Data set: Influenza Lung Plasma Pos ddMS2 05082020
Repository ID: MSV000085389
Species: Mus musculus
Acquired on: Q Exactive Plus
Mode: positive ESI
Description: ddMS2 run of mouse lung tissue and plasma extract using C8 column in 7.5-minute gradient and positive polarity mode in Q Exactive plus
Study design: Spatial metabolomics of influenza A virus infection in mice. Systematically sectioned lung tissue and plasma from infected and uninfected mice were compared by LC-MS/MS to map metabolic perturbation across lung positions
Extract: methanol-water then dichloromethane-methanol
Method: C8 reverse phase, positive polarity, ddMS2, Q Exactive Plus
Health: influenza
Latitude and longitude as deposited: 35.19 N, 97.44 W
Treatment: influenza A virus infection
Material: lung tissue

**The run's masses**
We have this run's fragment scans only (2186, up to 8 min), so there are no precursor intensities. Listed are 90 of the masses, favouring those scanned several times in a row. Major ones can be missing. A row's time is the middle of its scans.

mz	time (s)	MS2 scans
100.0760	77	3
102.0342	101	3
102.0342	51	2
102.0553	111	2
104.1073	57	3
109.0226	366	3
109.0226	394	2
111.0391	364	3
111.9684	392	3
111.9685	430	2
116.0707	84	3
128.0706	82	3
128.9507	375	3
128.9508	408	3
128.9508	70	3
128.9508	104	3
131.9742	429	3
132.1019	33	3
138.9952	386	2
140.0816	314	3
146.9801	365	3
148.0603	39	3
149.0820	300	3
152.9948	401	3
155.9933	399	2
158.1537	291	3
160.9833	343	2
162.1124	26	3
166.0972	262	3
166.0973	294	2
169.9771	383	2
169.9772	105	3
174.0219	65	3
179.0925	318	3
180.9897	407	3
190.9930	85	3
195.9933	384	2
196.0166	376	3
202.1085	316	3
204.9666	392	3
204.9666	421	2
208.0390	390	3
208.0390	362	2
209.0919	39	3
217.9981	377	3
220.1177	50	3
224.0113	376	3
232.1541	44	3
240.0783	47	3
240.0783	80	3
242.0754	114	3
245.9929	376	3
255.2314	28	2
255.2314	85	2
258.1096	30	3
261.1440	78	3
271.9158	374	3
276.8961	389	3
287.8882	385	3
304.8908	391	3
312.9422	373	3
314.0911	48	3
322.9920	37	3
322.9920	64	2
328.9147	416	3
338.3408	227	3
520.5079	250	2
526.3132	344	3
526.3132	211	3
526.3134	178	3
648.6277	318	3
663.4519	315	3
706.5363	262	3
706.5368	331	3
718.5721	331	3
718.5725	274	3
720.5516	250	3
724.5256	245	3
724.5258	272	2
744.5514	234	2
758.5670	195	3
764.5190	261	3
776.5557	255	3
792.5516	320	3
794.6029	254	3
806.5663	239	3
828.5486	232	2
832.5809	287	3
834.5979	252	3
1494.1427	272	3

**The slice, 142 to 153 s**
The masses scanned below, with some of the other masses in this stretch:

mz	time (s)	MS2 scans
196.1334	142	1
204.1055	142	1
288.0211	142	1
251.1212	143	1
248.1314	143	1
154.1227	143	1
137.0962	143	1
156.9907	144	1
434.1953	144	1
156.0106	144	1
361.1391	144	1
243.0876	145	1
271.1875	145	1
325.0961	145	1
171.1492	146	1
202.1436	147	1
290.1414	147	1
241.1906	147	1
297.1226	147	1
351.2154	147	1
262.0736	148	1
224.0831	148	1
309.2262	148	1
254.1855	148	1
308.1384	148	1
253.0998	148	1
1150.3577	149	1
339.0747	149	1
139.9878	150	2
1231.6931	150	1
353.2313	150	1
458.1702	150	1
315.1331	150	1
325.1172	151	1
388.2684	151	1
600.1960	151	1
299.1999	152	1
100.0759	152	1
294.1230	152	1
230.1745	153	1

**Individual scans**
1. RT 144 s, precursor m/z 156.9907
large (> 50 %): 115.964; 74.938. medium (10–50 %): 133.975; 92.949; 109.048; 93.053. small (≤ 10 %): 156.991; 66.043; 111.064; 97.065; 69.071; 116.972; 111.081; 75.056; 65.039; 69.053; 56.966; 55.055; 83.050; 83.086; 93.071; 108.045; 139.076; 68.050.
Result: Likely inorganic or metal-containing ion.

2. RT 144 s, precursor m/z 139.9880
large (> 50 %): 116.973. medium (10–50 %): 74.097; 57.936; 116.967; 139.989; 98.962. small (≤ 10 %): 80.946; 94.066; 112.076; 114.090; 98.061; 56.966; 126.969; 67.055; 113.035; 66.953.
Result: Likely inorganic or metal-containing ion. This scan alone may not settle the call.

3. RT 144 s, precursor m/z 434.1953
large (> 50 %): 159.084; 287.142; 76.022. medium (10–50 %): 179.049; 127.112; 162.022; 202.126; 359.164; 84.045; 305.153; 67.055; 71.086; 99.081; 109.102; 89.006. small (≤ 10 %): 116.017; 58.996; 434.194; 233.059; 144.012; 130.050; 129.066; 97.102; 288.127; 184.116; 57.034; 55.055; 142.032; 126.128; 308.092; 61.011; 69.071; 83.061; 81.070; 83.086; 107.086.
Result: Assigned product ions: 287.142 C13H23N2O3S+, 179.049 C5H11N2O3S+, 162.022 C5H8NO3S+, 159.084 C8H15OS+, 127.112 C8H15O+, 76.022 C2H6NS+. Ion C18H32N3O7S+, likely [M+H]+ of C18H31N3O7S; structure open.
Chance of each structure for C18H31N3O7S [M+H]+: CCCCCC(=O)CCSCC(NC(=O)CCC(N)C(=O)O)C(=O)NCC(=O)O (in silico) 0.21; none of these 0.79

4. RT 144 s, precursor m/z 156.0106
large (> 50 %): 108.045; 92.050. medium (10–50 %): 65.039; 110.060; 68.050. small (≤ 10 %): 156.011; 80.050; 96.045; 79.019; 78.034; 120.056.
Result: Fragment formulas: 108.045 C6H6NO+, 92.050 C6H6N+, 68.050 C4H6N+, 65.039 C5H5+. Composition C6H6NO2S+; not identified further. Class: Benzene and substituted derivatives. May be an in-source fragment.

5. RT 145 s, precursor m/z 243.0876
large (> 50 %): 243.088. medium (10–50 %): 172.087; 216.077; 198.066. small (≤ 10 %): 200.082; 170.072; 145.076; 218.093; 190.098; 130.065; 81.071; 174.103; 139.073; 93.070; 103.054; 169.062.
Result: Fragments: 216.077 C11H10N3O2+, 198.066 C11H8N3O+, 172.087 C10H10N3+. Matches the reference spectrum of lumichrome. Formula C12H10N4O2, ion [M+H]+, structure Cc1cc2nc3nc(O)nc(O)c3nc2cc1C.

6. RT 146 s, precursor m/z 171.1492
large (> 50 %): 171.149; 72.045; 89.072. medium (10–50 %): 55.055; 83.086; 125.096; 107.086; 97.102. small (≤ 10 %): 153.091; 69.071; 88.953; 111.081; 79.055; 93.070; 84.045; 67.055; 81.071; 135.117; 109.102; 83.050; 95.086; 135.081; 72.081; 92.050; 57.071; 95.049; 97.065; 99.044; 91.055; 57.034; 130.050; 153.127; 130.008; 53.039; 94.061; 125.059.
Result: Assigned product ions: 89.072 C3H9N2O+, 72.045 C3H6NO+. Ion C9H19N2O+, likely [M+H]+ of C9H18N2O; structure open.
Chance of each structure for C9H18N2O [M+H]+: 3-Cyclohexyl-1,1-dimethylurea, CN(C)C(=O)NC1CCCCC1 0.38; none of these 0.62

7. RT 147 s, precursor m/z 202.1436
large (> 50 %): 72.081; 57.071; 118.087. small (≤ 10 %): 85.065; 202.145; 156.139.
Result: Fragments: 118.087 C5H12NO2+, 85.065 C5H9O+, 72.081 C4H10N+, 57.071 C4H9+. Ion C10H20NO3+, likely [M+H]+ of C10H19NO3; structure open.
Chance of each structure for C10H19NO3 [M+H]+: 3-methyl-2-(2-methylbutanoylamino)butanoic acid, CCC(C)C(=O)NC(C(=O)O)C(C)C (in silico) 0.07; CC(C)CC(=O)NC(C(=O)O)C(C)C 0.04; none of these 0.89

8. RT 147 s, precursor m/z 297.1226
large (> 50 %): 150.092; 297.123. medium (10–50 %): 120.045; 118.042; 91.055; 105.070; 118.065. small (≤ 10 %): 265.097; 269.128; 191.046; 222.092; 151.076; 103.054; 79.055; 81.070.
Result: Fragment formulas: 150.092 C9H12NO+, 120.045 C7H6NO+, 91.055 C7H7+. Ion C17H17N2O3+, likely [M+H]+ of C17H16N2O3; structure open.

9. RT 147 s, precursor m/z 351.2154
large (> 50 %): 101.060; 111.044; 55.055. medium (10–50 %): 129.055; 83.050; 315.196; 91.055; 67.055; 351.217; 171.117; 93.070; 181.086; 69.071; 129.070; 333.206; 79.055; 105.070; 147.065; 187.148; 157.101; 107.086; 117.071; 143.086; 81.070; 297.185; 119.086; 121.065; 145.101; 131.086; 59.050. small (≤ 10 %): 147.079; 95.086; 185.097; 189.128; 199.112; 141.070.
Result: Fragments: 111.044 C6H7O2+, 101.060 C5H9O2+, 55.055 C4H7+. [M+H]+ of C20H30O5; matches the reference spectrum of CCC=CCC(O)C=CC1C(O)CC2OC(=CCCCC(=O)O)CC21.

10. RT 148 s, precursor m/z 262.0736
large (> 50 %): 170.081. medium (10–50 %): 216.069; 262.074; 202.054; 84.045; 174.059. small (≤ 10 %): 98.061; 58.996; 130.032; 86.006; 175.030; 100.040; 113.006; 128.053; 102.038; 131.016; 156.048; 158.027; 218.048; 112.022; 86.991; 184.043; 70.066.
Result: Fragments: 216.069 C9H14NO3S+, 202.054 C8H12NO3S+, 170.081 C8H12NO3+. Composition C10H16NO5S+; not identified further.
Chance of each structure for C10H17NO6S [M+H-H2O]+: O=C(O)CCCC(NC(CCS)C(=O)O)C(=O)O 0.06; CSCCC(NC(CCC(=O)O)C(=O)O)C(=O)O 0.04; none of these 0.90

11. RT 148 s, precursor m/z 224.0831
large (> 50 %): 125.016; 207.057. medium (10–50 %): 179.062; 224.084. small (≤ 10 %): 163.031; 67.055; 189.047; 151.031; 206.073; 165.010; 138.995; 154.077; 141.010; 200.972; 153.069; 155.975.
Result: Neutral losses: H3N (ammonia) to 207.057. Diagnostic: 125.016 chlorobenzyl. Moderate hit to Norketamine, NC1(c2ccccc2Cl)CCCCC1=O; C12H14ClNO as [M+H]+. The formula is firmer than the structure.

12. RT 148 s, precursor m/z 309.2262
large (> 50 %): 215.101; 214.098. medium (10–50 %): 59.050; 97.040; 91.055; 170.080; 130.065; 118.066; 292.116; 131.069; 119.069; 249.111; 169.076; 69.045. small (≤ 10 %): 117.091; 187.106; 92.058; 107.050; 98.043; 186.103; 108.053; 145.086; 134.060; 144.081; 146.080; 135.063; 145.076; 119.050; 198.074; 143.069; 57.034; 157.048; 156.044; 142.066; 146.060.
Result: Assigned product ions: 117.091 C6H13O2+, 91.055 C7H7+, 59.050 C3H7O+. Tentative composition C15H33O6+.

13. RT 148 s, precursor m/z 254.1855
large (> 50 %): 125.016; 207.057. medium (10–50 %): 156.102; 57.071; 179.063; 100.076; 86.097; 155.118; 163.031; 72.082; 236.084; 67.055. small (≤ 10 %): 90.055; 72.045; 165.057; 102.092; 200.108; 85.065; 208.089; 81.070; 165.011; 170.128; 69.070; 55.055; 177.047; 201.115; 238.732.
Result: Low-mass fragments fit 100.076 C5H10NO+, 86.097 C5H12N+, 72.082 C4H10N+, 67.055 C5H7+, 57.071 C4H9+. Commonly read as 86.097 (leucine or isoleucine immonium), though other structures fit.

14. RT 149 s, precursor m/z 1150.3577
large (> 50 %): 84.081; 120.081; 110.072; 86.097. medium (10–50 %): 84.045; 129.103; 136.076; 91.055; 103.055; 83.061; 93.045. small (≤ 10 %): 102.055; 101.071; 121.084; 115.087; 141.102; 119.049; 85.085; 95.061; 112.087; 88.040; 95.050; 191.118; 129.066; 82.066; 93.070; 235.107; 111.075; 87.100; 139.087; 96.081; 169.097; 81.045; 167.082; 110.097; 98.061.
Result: Assigned product ions: 120.081 C8H10N+, 84.081 C5H10N+. Tentative composition C40H66N9O26P2+.
Chance of each structure for C40H65N9O26P2 [M+H]+: CC(=O)NC1C(OP(=O)(O)OP(=O)(O)OCC2OC(n3ccc(O)nc3=O)C(O)C2O)OC(CO)C(O)C1OC(C)C(=O)NC(C)C(=O)NC(CCC(=O)NC(CCCCN)C(=O)NC(C)C(=O)NC(C)C(=O)O)C(=O)O 0.47; none of these 0.53

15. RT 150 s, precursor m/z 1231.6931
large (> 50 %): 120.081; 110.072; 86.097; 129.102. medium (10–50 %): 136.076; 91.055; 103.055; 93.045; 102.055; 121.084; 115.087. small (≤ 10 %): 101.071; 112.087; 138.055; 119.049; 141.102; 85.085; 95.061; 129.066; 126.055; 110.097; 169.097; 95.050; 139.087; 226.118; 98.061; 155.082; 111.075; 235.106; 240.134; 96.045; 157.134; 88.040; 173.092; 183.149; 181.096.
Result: Low-mass fragments fit 120.081 C8H10N+, 110.072 C5H8N3+, 103.055 C8H7+, 91.055 C7H7+, 86.097 C5H12N+. Commonly read as 120.081 (phenylalanine immonium), 110.072 (histidine immonium), 91.055 (benzyl or tropylium), though other structures fit.

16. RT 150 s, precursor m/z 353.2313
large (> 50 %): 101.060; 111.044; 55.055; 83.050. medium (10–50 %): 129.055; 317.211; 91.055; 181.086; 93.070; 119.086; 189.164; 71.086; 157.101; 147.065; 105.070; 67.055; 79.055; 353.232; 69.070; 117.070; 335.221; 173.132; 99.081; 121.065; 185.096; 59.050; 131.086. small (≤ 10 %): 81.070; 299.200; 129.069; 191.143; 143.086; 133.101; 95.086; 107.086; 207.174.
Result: Fragments: 111.044 C6H7O2+, 101.060 C5H9O2+. Composition C20H33O5+; not identified further.

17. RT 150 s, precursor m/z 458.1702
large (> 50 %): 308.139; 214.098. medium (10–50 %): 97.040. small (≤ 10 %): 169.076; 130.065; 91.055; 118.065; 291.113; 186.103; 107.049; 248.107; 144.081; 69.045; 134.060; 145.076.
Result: Peaks explained: 308.139 C18H18N3O2+, 214.098 C12H12N3O+. Tentative composition C26H24N3O5+.

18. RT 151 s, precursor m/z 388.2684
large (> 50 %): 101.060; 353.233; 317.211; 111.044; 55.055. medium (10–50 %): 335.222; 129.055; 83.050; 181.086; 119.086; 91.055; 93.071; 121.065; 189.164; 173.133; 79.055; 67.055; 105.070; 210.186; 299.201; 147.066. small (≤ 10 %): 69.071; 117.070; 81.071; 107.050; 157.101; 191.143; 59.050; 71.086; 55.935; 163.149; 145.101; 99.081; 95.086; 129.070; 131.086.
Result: Precursor loses H2O + NH3 to 353.233. Assigned product ions: 353.233 C20H33O5+, 101.060 C5H9O2+. [M+NH4]+ of C20H34O6; best candidate, uncertain: 6-keto-PGF1a, CCCCCC(O)C=CC1C(O)CC(O)C1CC(=O)CCCCC(=O)O.
Chance of each structure for C20H34O6 [M+NH4]+: 6-keto-PGF1a, CCCCCC(O)C=CC1C(O)CC(O)C1CC(=O)CCCCC(=O)O 0.61; CCCCCC(O)C=CC1C(O)CC2OC(C(O)CCCC(=O)O)CC21 0.05; CCCCCC=CCC(O)C=CC(O)C1CC(O)C(CCCC(=O)O)O1 0.04; none of these 0.30

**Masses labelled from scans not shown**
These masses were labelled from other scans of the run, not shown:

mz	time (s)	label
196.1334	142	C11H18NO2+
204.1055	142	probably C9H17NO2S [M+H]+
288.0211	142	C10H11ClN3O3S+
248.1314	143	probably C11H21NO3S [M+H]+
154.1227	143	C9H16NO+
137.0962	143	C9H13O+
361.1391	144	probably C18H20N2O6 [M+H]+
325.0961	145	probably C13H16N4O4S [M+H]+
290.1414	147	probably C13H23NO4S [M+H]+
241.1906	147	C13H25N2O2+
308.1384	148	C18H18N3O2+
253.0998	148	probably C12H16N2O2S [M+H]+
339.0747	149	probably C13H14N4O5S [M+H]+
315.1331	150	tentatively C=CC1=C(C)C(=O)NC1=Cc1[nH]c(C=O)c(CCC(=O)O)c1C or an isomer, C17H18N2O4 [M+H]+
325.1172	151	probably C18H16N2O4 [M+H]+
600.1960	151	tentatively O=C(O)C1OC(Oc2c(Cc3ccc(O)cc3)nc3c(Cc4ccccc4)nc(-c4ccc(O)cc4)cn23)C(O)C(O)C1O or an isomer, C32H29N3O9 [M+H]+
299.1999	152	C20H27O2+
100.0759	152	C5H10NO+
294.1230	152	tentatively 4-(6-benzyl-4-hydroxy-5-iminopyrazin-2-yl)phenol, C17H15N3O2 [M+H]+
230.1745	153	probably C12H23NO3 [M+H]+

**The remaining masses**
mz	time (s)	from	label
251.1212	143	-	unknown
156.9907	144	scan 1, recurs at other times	probably an inorganic or metal-containing ion (perhaps background, or a peak's tail)
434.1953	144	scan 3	probably C18H31N3O7S [M+H]+
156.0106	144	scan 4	C6H6NO2S+
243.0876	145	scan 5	putatively lumichrome, C12H10N4O2 [M+H]+
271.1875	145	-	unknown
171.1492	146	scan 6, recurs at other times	probably C9H18N2O [M+H]+ (perhaps background, or a peak's tail)
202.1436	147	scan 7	probably C10H19NO3 [M+H]+
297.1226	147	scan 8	probably C17H16N2O3 [M+H]+
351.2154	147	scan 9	putatively CCC=CCC(O)C=CC1C(O)CC2OC(=CCCCC(=O)O)CC21, C20H30O5 [M+H]+
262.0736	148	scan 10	C10H16NO5S+
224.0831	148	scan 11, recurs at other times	tentatively Norketamine or an isomer, C12H14ClNO [M+H]+ (perhaps background, or a peak's tail)
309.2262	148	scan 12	tentatively C15H33O6+
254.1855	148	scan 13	unknown
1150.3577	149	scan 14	tentatively C40H66N9O26P2+
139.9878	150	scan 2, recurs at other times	probably an inorganic or metal-containing ion (perhaps background, or a peak's tail)
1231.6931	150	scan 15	unknown
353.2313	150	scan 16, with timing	probably [M+H-H2O]+ of the molecule that gives 388.2684 (tentatively 6-keto-PGF1a)
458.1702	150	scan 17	tentatively C26H24N3O5+
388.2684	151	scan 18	tentatively 6-keto-PGF1a, C20H34O6 [M+NH4]+

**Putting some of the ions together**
- At 151 s, 2 masses probably come from one molecule, tentatively 6-keto-PGF1a (C20H34O6): 388.2684 [M+NH4]+ and 353.2313 [M+H-H2O]+.